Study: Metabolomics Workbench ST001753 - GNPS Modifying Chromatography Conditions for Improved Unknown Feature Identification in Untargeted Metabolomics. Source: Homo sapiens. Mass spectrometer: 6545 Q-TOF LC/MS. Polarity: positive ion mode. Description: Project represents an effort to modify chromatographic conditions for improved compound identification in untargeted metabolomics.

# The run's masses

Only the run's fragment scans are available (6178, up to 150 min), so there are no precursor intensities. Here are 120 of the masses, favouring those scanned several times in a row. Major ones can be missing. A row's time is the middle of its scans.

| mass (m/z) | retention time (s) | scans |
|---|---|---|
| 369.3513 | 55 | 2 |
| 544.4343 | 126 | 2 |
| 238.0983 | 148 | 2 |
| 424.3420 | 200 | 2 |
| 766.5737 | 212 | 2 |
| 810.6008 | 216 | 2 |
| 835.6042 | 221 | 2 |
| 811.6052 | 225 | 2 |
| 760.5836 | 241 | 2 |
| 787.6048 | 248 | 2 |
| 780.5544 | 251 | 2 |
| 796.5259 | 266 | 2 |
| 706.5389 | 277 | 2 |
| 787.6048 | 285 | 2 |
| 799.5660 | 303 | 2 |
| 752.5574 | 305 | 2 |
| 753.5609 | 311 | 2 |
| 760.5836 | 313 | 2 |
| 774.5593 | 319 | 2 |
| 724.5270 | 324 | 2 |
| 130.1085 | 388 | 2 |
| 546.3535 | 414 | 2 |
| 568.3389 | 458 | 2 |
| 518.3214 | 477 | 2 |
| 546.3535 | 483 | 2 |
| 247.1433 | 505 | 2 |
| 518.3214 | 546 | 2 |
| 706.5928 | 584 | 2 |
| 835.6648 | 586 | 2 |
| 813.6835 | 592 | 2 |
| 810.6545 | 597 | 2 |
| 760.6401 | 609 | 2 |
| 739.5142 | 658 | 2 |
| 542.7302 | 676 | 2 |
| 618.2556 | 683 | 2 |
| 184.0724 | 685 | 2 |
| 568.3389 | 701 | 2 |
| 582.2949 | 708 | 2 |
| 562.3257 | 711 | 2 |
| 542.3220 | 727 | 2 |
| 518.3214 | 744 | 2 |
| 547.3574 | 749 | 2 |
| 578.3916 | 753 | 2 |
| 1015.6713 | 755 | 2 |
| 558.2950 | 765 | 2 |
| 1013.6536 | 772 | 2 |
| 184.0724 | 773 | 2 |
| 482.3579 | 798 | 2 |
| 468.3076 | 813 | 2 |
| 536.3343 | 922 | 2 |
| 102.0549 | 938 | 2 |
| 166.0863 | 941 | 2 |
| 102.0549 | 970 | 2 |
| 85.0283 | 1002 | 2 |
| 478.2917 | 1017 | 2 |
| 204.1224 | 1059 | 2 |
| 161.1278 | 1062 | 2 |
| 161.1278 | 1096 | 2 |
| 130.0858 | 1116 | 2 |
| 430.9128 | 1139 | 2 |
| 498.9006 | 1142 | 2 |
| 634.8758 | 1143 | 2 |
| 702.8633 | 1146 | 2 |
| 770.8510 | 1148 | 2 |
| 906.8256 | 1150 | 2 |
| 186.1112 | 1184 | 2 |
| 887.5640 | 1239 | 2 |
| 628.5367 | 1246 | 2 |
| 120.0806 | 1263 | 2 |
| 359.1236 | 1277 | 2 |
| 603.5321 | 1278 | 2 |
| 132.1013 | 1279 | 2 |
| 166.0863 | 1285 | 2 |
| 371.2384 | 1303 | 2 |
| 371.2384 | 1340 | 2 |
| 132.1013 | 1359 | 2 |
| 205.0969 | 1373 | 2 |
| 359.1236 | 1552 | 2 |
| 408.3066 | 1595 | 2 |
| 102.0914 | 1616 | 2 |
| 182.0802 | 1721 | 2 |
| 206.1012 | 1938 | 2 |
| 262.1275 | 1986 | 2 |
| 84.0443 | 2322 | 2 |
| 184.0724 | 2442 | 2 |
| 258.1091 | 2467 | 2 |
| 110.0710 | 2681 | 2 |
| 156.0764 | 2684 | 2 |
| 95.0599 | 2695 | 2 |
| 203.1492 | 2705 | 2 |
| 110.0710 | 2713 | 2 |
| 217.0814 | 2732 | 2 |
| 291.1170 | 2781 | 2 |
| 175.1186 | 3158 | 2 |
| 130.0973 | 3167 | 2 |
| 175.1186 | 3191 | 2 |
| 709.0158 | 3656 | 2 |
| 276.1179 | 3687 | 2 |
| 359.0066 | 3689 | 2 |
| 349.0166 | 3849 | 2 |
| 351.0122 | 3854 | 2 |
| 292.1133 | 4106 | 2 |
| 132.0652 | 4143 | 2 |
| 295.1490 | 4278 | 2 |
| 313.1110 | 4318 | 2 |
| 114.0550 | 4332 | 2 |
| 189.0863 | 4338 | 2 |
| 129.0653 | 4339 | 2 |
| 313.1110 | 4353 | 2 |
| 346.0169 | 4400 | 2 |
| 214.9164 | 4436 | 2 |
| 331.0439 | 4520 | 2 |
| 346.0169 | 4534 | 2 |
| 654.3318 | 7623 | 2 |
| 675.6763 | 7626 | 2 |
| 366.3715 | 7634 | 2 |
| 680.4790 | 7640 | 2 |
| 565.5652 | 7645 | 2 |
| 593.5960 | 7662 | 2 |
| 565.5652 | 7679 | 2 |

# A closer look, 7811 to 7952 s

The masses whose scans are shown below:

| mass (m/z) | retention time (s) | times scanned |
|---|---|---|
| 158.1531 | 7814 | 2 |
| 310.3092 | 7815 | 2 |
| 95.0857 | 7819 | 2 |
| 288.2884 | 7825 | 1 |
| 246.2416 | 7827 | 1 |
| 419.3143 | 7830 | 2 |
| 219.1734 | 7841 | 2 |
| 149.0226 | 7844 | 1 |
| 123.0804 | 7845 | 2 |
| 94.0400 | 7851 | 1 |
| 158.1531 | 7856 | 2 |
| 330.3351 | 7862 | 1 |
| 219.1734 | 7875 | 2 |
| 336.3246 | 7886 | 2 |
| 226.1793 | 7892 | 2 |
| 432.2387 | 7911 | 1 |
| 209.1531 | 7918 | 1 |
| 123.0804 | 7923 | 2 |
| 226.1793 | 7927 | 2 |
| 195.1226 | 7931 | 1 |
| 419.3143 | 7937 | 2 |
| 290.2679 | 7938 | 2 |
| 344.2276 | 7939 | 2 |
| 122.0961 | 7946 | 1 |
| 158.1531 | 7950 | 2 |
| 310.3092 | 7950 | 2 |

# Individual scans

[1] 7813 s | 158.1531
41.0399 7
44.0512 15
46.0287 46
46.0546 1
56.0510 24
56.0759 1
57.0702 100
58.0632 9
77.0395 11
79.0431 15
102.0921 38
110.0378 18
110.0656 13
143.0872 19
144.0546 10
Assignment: Likely formula C9H19NO ([M+H]+, ion C9H20NO+). A better scan would help confirm this. Confidence 0.92.
Assigned peaks: 102.0921: C5H12NO+ (loss of C4H8); 57.0702: C4H9+; 46.0287: CH4NO+

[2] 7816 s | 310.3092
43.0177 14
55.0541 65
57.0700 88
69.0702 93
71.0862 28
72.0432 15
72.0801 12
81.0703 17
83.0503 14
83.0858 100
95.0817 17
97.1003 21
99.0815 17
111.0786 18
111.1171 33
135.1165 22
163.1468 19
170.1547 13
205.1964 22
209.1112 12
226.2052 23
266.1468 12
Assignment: A weak lead: FA 20:1 amide, C20H39NO, [M+H]+. Confidence 0.58.
Assigned peaks: 170.1547: C10H20NO+; 135.1165: C10H15+; 111.1171: C8H15+; 97.1003: C7H13+; 83.0858: C6H11+; 81.0703: C6H9+; 72.0801: C4H10N+; 71.0862: C5H11+; 69.0702: C5H9+; 57.0700: C4H9+; 55.0541: C4H7+; 43.0177: C2H3O+

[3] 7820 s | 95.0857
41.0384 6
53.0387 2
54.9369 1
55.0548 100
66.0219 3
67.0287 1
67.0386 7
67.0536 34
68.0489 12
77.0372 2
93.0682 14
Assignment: The ion is C7H11+. Confidence 1.00.
Assigned peaks: 67.0536: C5H7+ (loss of C2H4); 55.0548: C4H7+ (loss of C3H4); 41.0384: C3H5+ (loss of C4H6)

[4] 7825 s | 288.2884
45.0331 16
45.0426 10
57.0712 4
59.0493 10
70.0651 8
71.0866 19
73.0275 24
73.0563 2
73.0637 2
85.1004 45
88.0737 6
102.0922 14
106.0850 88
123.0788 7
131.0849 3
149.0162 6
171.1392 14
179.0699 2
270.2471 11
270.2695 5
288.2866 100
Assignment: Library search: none. Formula: undetermined. By mass alone: 85.1004 C6H13+, 73.0275 C3H5O2+, 70.0651 C4H8N+, 59.0493 C3H7O+, 45.0331 C2H5O+.

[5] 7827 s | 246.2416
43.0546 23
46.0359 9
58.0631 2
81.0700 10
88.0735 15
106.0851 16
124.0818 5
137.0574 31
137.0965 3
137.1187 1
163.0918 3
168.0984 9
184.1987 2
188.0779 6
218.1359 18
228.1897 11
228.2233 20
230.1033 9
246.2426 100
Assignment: Ion formula probably C14H32NO2+.

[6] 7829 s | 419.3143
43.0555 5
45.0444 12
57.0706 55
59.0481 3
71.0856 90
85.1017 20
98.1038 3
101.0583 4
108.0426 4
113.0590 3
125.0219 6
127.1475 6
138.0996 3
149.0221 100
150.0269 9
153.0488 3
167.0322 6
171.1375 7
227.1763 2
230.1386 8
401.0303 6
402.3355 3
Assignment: Best formula C26H42O4 as [M+H]+; not identified further.
Assigned peaks: 171.1375: C10H19O2+; 149.0221: C8H5O3+; 127.1475: C9H19+; 85.1017: C6H13+; 71.0856: C5H11+; 57.0706: C4H9+

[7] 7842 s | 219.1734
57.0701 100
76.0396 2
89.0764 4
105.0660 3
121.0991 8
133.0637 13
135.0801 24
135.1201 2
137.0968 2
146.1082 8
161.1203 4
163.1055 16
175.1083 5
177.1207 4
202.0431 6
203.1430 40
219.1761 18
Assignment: Likely formula C15H22O ([M+H]+, ion C15H23O+). Confidence 0.91.
Structure candidates for C15H22O [M+H]+, most likely first: 0.23 3,5-Di-tert-butylbenzaldehyde, CC(C)(C)c1cc(C=O)cc(C(C)(C)C)c1; 0.77 other
Assigned peaks: 219.1761: C15H23O+ precursor; 203.1430: C14H19O+ (loss of CH4); 135.0801: C9H11O+ (loss of C6H12); 133.0637: C9H9O+ (loss of C6H14); 57.0701: C4H9+

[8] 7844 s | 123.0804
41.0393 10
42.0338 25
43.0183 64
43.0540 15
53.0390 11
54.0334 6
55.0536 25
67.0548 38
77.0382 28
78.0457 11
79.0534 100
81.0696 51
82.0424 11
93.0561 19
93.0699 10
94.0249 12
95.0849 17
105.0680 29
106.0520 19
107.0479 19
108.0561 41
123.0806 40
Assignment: The ion is C8H11O+. Confidence 1.00.
Assigned peaks: 123.0806: C8H11O+ precursor; 108.0561: C7H8O+•; 95.0849: C7H11+ (loss of CO); 93.0699: C7H9+ (loss of CH2O); 81.0696: C6H9+ (loss of C2H2O); 79.0534: C6H7+ (loss of C2H4O); 78.0457: C6H6+•; 77.0382: C6H5+ (loss of C2H6O); 67.0548: C5H7+ (loss of C3H4O); 55.0536: C4H7+ (loss of C4H4O); 53.0390: C4H5+ (loss of C4H6O); 43.0540: C3H7+ (loss of C5H4O); 43.0183: C2H3O+ (loss of C6H8); 41.0393: C3H5+ (loss of C5H6O)

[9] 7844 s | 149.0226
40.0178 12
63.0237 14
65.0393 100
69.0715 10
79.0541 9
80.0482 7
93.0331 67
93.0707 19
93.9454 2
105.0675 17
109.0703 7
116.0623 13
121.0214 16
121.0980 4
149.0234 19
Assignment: The ion is C8H5O3+. Confidence 0.99.
Assigned peaks: 149.0234: C8H5O3+ precursor; 93.0331: C6H5O+ (loss of C2O2); 65.0393: C5H5+ (loss of C3O3); 63.0237: C5H3+ (loss of C3H2O3)

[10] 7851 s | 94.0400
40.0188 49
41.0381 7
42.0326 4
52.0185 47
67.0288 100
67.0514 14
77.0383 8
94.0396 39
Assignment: Likely formula C4H3N3 ([M+H]+, ion C4H4N3+). Confidence 0.89.
Structure candidates for C4H3N3 [M+H]+, most likely first: 0.08 2-(aminomethylidene)propanedinitrile, N#CC(C#N)=CN; 0.06 1H-imidazole-5-carbonitrile, N#Cc1cnc[nH]1; 0.86 other
Assigned peaks: 94.0396: C4H4N3+ precursor; 67.0288: C3H3N2+ (loss of HCN); 52.0185: C3H2N+ (loss of CH2N2); 40.0188: C2H2N+ (loss of C2H2N2)

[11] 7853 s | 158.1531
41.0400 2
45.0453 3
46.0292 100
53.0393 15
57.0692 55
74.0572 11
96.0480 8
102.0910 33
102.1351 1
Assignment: Likely formula C9H19NO ([M+H]+, ion C9H20NO+). Confidence 0.97. Class: Carboxylic acids and derivatives.
Assigned peaks: 102.0910: C5H12NO+ (loss of C4H8); 57.0692: C4H9+; 53.0393: C4H5+; 46.0292: CH4NO+

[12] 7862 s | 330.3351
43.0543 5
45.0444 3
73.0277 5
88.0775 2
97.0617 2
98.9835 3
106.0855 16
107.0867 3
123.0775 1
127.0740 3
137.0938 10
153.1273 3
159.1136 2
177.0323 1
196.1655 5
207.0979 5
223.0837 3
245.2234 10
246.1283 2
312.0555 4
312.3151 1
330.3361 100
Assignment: Ion formula probably C20H44NO2+.

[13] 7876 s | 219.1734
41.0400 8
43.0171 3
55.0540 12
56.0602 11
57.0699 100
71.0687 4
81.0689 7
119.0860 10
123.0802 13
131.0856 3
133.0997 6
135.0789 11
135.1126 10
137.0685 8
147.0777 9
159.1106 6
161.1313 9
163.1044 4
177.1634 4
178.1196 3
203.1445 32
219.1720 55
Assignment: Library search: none. Formula: undetermined. By mass alone: 161.1313 C12H17+, 119.0860 C9H11+, 81.0689 C6H9+, 57.0699 C4H9+, 55.0540 C4H7+.

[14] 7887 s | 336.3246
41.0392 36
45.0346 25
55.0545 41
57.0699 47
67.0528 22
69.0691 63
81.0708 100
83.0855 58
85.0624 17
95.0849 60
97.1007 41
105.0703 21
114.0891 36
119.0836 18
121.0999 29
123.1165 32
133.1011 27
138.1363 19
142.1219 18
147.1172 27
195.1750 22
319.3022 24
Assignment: The ion is C22H42NO+. Confidence 0.99.
Assigned peaks: 195.1750: C13H23O+; 147.1172: C11H15+; 142.1219: C8H16NO+; 133.1011: C10H13+; 123.1165: C9H15+; 105.0703: C8H9+; 97.1007: C7H13+; 95.0849: C7H11+; 83.0855: C6H11+; 69.0691: C5H9+; 57.0699: C4H9+; 55.0545: C4H7+; 41.0392: C3H5+

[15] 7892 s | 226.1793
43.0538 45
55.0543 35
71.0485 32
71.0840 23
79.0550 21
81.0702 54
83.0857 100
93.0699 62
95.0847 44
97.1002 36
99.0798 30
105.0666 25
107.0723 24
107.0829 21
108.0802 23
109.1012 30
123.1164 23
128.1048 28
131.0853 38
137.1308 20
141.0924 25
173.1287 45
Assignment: Likely formula C13H23NO2 ([M+H]+, ion C13H24NO2+). Confidence 0.83.
Assigned peaks: 131.0853: C10H11+; 123.1164: C9H15+; 109.1012: C8H13+; 108.0802: C7H10N+; 107.0723: C7H9N+•; 99.0798: C6H11O+; 97.1002: C7H13+; 95.0847: C7H11+; 93.0699: C7H9+; 83.0857: C6H11+; 81.0702: C6H9+; 79.0550: C6H7+; 71.0485: C4H7O+; 55.0543: C4H7+; 43.0538: C3H7+

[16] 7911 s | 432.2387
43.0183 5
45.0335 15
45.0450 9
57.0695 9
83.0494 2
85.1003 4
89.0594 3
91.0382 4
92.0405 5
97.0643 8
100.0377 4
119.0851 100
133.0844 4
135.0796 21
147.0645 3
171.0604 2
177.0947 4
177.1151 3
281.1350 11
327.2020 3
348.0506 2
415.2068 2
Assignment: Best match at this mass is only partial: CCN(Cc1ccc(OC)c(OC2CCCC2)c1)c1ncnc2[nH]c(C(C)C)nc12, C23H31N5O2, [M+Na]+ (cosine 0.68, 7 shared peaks). Formula: undetermined. By mass alone: 119.0851 C9H11+, 57.0695 C4H9+, 45.0335 C2H5O+, 43.0183 C2H3O+.

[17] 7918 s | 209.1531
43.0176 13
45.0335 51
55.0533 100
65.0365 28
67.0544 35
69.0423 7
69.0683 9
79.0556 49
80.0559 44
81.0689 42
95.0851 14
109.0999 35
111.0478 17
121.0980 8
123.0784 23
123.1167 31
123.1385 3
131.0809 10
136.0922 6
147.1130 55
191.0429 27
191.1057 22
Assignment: Ion formula probably C13H21O2+.

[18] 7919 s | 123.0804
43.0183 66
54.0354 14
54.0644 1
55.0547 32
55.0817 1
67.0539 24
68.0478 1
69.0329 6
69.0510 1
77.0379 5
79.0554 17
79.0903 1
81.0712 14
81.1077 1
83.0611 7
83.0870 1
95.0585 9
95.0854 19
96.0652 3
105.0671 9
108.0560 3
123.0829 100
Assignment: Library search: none. Formula: undetermined. Losses from the precursor: CO to 95.0854, C2H2O to 81.0712. By mass alone: 95.0854 C7H11+, 83.0611 C4H7N2+, 77.0379 C6H5+, 67.0539 C5H7+, 55.0547 C4H7+, 43.0183 C2H3O+.

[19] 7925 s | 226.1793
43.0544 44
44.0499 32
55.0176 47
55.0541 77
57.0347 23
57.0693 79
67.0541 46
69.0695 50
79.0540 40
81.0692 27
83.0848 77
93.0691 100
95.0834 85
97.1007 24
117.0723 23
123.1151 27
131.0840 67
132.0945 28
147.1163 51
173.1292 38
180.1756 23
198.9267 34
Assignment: Ion formula probably C13H24NO2+. Confidence 0.90.
Assigned peaks: 147.1163: C11H15+; 97.1007: C7H13+; 93.0691: C7H9+; 83.0848: C6H11+; 81.0692: C6H9+; 79.0540: C6H7+; 69.0695: C5H9+; 67.0541: C5H7+; 57.0693: C4H9+; 55.0541: C4H7+; 55.0176: C3H3O+; 43.0544: C3H7+

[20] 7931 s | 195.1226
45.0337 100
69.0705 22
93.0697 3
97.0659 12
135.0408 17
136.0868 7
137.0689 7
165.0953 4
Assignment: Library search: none. Ranked ion formulas (unconfirmed): C8H19O5+ 0.48; C9H15N4O+ 0.15. By mass alone: 69.0705 C5H9+, 45.0337 C2H5O+.

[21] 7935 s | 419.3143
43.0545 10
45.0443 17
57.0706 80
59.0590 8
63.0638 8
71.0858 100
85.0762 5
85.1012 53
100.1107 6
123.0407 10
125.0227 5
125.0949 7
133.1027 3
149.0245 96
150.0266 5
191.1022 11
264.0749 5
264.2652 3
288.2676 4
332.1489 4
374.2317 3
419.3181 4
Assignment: Ion formula probably C26H43O4+. The call may need more than this one scan. Confidence 0.75.
Assigned peaks: 419.3181: C26H43O4+ precursor; 125.0949: C8H13O+; 125.0227: C6H5O3+; 85.1012: C6H13+; 71.0858: C5H11+; 57.0706: C4H9+; 43.0545: C3H7+

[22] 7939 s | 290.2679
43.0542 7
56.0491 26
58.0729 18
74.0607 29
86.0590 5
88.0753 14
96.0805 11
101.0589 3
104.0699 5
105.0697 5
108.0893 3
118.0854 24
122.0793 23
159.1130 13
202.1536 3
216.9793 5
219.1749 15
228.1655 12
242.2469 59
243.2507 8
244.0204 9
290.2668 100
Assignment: Ion formula probably C16H36NO3+. Confidence 0.86.
Structure candidates, most likely first: 0.07 16-hydroxypalmitic acid, O=C(O)CCCCCCCCCCCCCCCO as [M+NH4]+; 0.04 dodecyl-hydroxy-bis(2-hydroxyethyl)azanium, CCCCCCCCCCCC[N+](O)(CCO)CCO as [M]+; 0.04 N,N-bis(2-hydroxyethyl)dodecan-1-amine oxide, CCCCCCCCCCCC[N+]([O-])(CCO)CCO as [M+H]+; 0.85 other
Assigned peaks: 290.2668: C16H36NO3+ precursor; 242.2469: C15H32NO+ (loss of CH4O2); 118.0854: C5H12NO2+; 105.0697: C8H9+; 104.0699: C4H10NO2+; 101.0589: C5H9O2+; 96.0805: C6H10N+; 88.0753: C4H10NO+; 86.0590: C4H8NO+; 74.0607: C3H8NO+; 56.0491: C3H6N+; 43.0542: C3H7+

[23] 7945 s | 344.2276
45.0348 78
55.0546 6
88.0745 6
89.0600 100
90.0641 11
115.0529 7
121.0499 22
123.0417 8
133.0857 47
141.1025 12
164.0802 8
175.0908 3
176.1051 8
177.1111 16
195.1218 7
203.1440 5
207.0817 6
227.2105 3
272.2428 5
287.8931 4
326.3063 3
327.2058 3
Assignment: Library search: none. Formula: undetermined. By mass alone: 141.1025 C7H13N2O+, 89.0600 C4H9O2+, 55.0546 C4H7+.

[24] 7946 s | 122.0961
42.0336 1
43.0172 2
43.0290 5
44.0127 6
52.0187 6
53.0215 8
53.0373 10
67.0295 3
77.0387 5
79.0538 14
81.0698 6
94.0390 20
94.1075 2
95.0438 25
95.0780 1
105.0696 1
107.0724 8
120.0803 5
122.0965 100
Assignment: Likely formula C8H11N ([M+H]+, ion C8H12N+).

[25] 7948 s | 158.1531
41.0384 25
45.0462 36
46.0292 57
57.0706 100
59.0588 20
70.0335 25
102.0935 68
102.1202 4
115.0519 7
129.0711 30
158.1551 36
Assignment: Ion formula probably C9H20NO+. The call may need more than this one scan. Confidence 0.83.
Assigned peaks: 158.1551: C9H20NO+ precursor; 57.0706: C4H9+; 46.0292: CH4NO+; 41.0384: C3H5+

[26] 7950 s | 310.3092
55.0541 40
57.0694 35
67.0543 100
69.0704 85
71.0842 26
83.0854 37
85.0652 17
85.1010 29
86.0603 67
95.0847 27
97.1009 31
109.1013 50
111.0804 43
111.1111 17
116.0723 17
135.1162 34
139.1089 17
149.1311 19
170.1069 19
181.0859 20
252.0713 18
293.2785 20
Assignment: A weak lead: FA 20:1 amide, C20H39NO, [M+H]+. Confidence 0.58.
Assigned peaks: 135.1162: C10H15+; 111.0804: C7H11O+; 109.1013: C8H13+; 97.1009: C7H13+; 95.0847: C7H11+; 86.0603: C4H8NO+; 85.1010: C6H13+; 85.0652: C5H9O+; 83.0854: C6H11+; 69.0704: C5H9+; 67.0543: C5H7+; 57.0694: C4H9+; 55.0541: C4H7+

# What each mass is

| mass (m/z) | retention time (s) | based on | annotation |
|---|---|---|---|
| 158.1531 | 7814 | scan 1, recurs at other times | probably C9H19NO [M+H]+ (perhaps background, or a peak's tail) |
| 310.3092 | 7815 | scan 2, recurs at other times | tentatively FA 20:1 amide, C20H39NO [M+H]+ (perhaps background, or a peak's tail) |
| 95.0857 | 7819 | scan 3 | C7H11+ |
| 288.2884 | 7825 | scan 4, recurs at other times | unlabelled (perhaps background, or a peak's tail) |
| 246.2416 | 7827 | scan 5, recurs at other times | tentatively C14H32NO2+ (perhaps background, or a peak's tail) |
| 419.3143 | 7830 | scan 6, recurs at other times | probably C26H42O4 [M+H]+ (perhaps background, or a peak's tail) |
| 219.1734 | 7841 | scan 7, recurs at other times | probably C15H22O [M+H]+ (perhaps background, or a peak's tail) |
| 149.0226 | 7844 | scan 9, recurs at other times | C8H5O3+ (perhaps background, or a peak's tail) |
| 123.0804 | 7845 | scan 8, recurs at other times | C8H11O+ (perhaps background, or a peak's tail) |
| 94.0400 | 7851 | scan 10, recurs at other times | probably C4H3N3 [M+H]+ (perhaps background, or a peak's tail) |
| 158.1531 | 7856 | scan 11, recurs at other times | probably C9H19NO [M+H]+ (perhaps background, or a peak's tail) |
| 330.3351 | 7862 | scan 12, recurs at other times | tentatively C20H44NO2+ (perhaps background, or a peak's tail) |
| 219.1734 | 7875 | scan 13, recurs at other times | unlabelled (perhaps background, or a peak's tail) |
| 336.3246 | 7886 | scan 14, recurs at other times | C22H42NO+ (perhaps background, or a peak's tail) |
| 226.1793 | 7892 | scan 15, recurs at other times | probably C13H23NO2 [M+H]+ (perhaps background, or a peak's tail) |
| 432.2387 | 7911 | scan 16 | unlabelled |
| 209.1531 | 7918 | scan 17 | tentatively C13H21O2+ |
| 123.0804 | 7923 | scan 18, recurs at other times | unlabelled (perhaps background, or a peak's tail) |
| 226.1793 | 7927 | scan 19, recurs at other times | tentatively C13H24NO2+ (perhaps background, or a peak's tail) |
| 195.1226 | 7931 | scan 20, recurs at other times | unlabelled (perhaps background, or a peak's tail) |
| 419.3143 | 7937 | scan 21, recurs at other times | tentatively C26H43O4+ (perhaps background, or a peak's tail) |
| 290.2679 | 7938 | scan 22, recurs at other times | tentatively C16H36NO3+ (perhaps background, or a peak's tail) |
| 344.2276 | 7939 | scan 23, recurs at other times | unlabelled (perhaps background, or a peak's tail) |
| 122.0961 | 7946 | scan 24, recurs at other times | probably C8H11N [M+H]+ (perhaps background, or a peak's tail) |
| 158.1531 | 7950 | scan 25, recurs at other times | tentatively C9H20NO+ (perhaps background, or a peak's tail) |
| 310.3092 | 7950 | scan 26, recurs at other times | tentatively FA 20:1 amide, C20H39NO [M+H]+ (perhaps background, or a peak's tail) |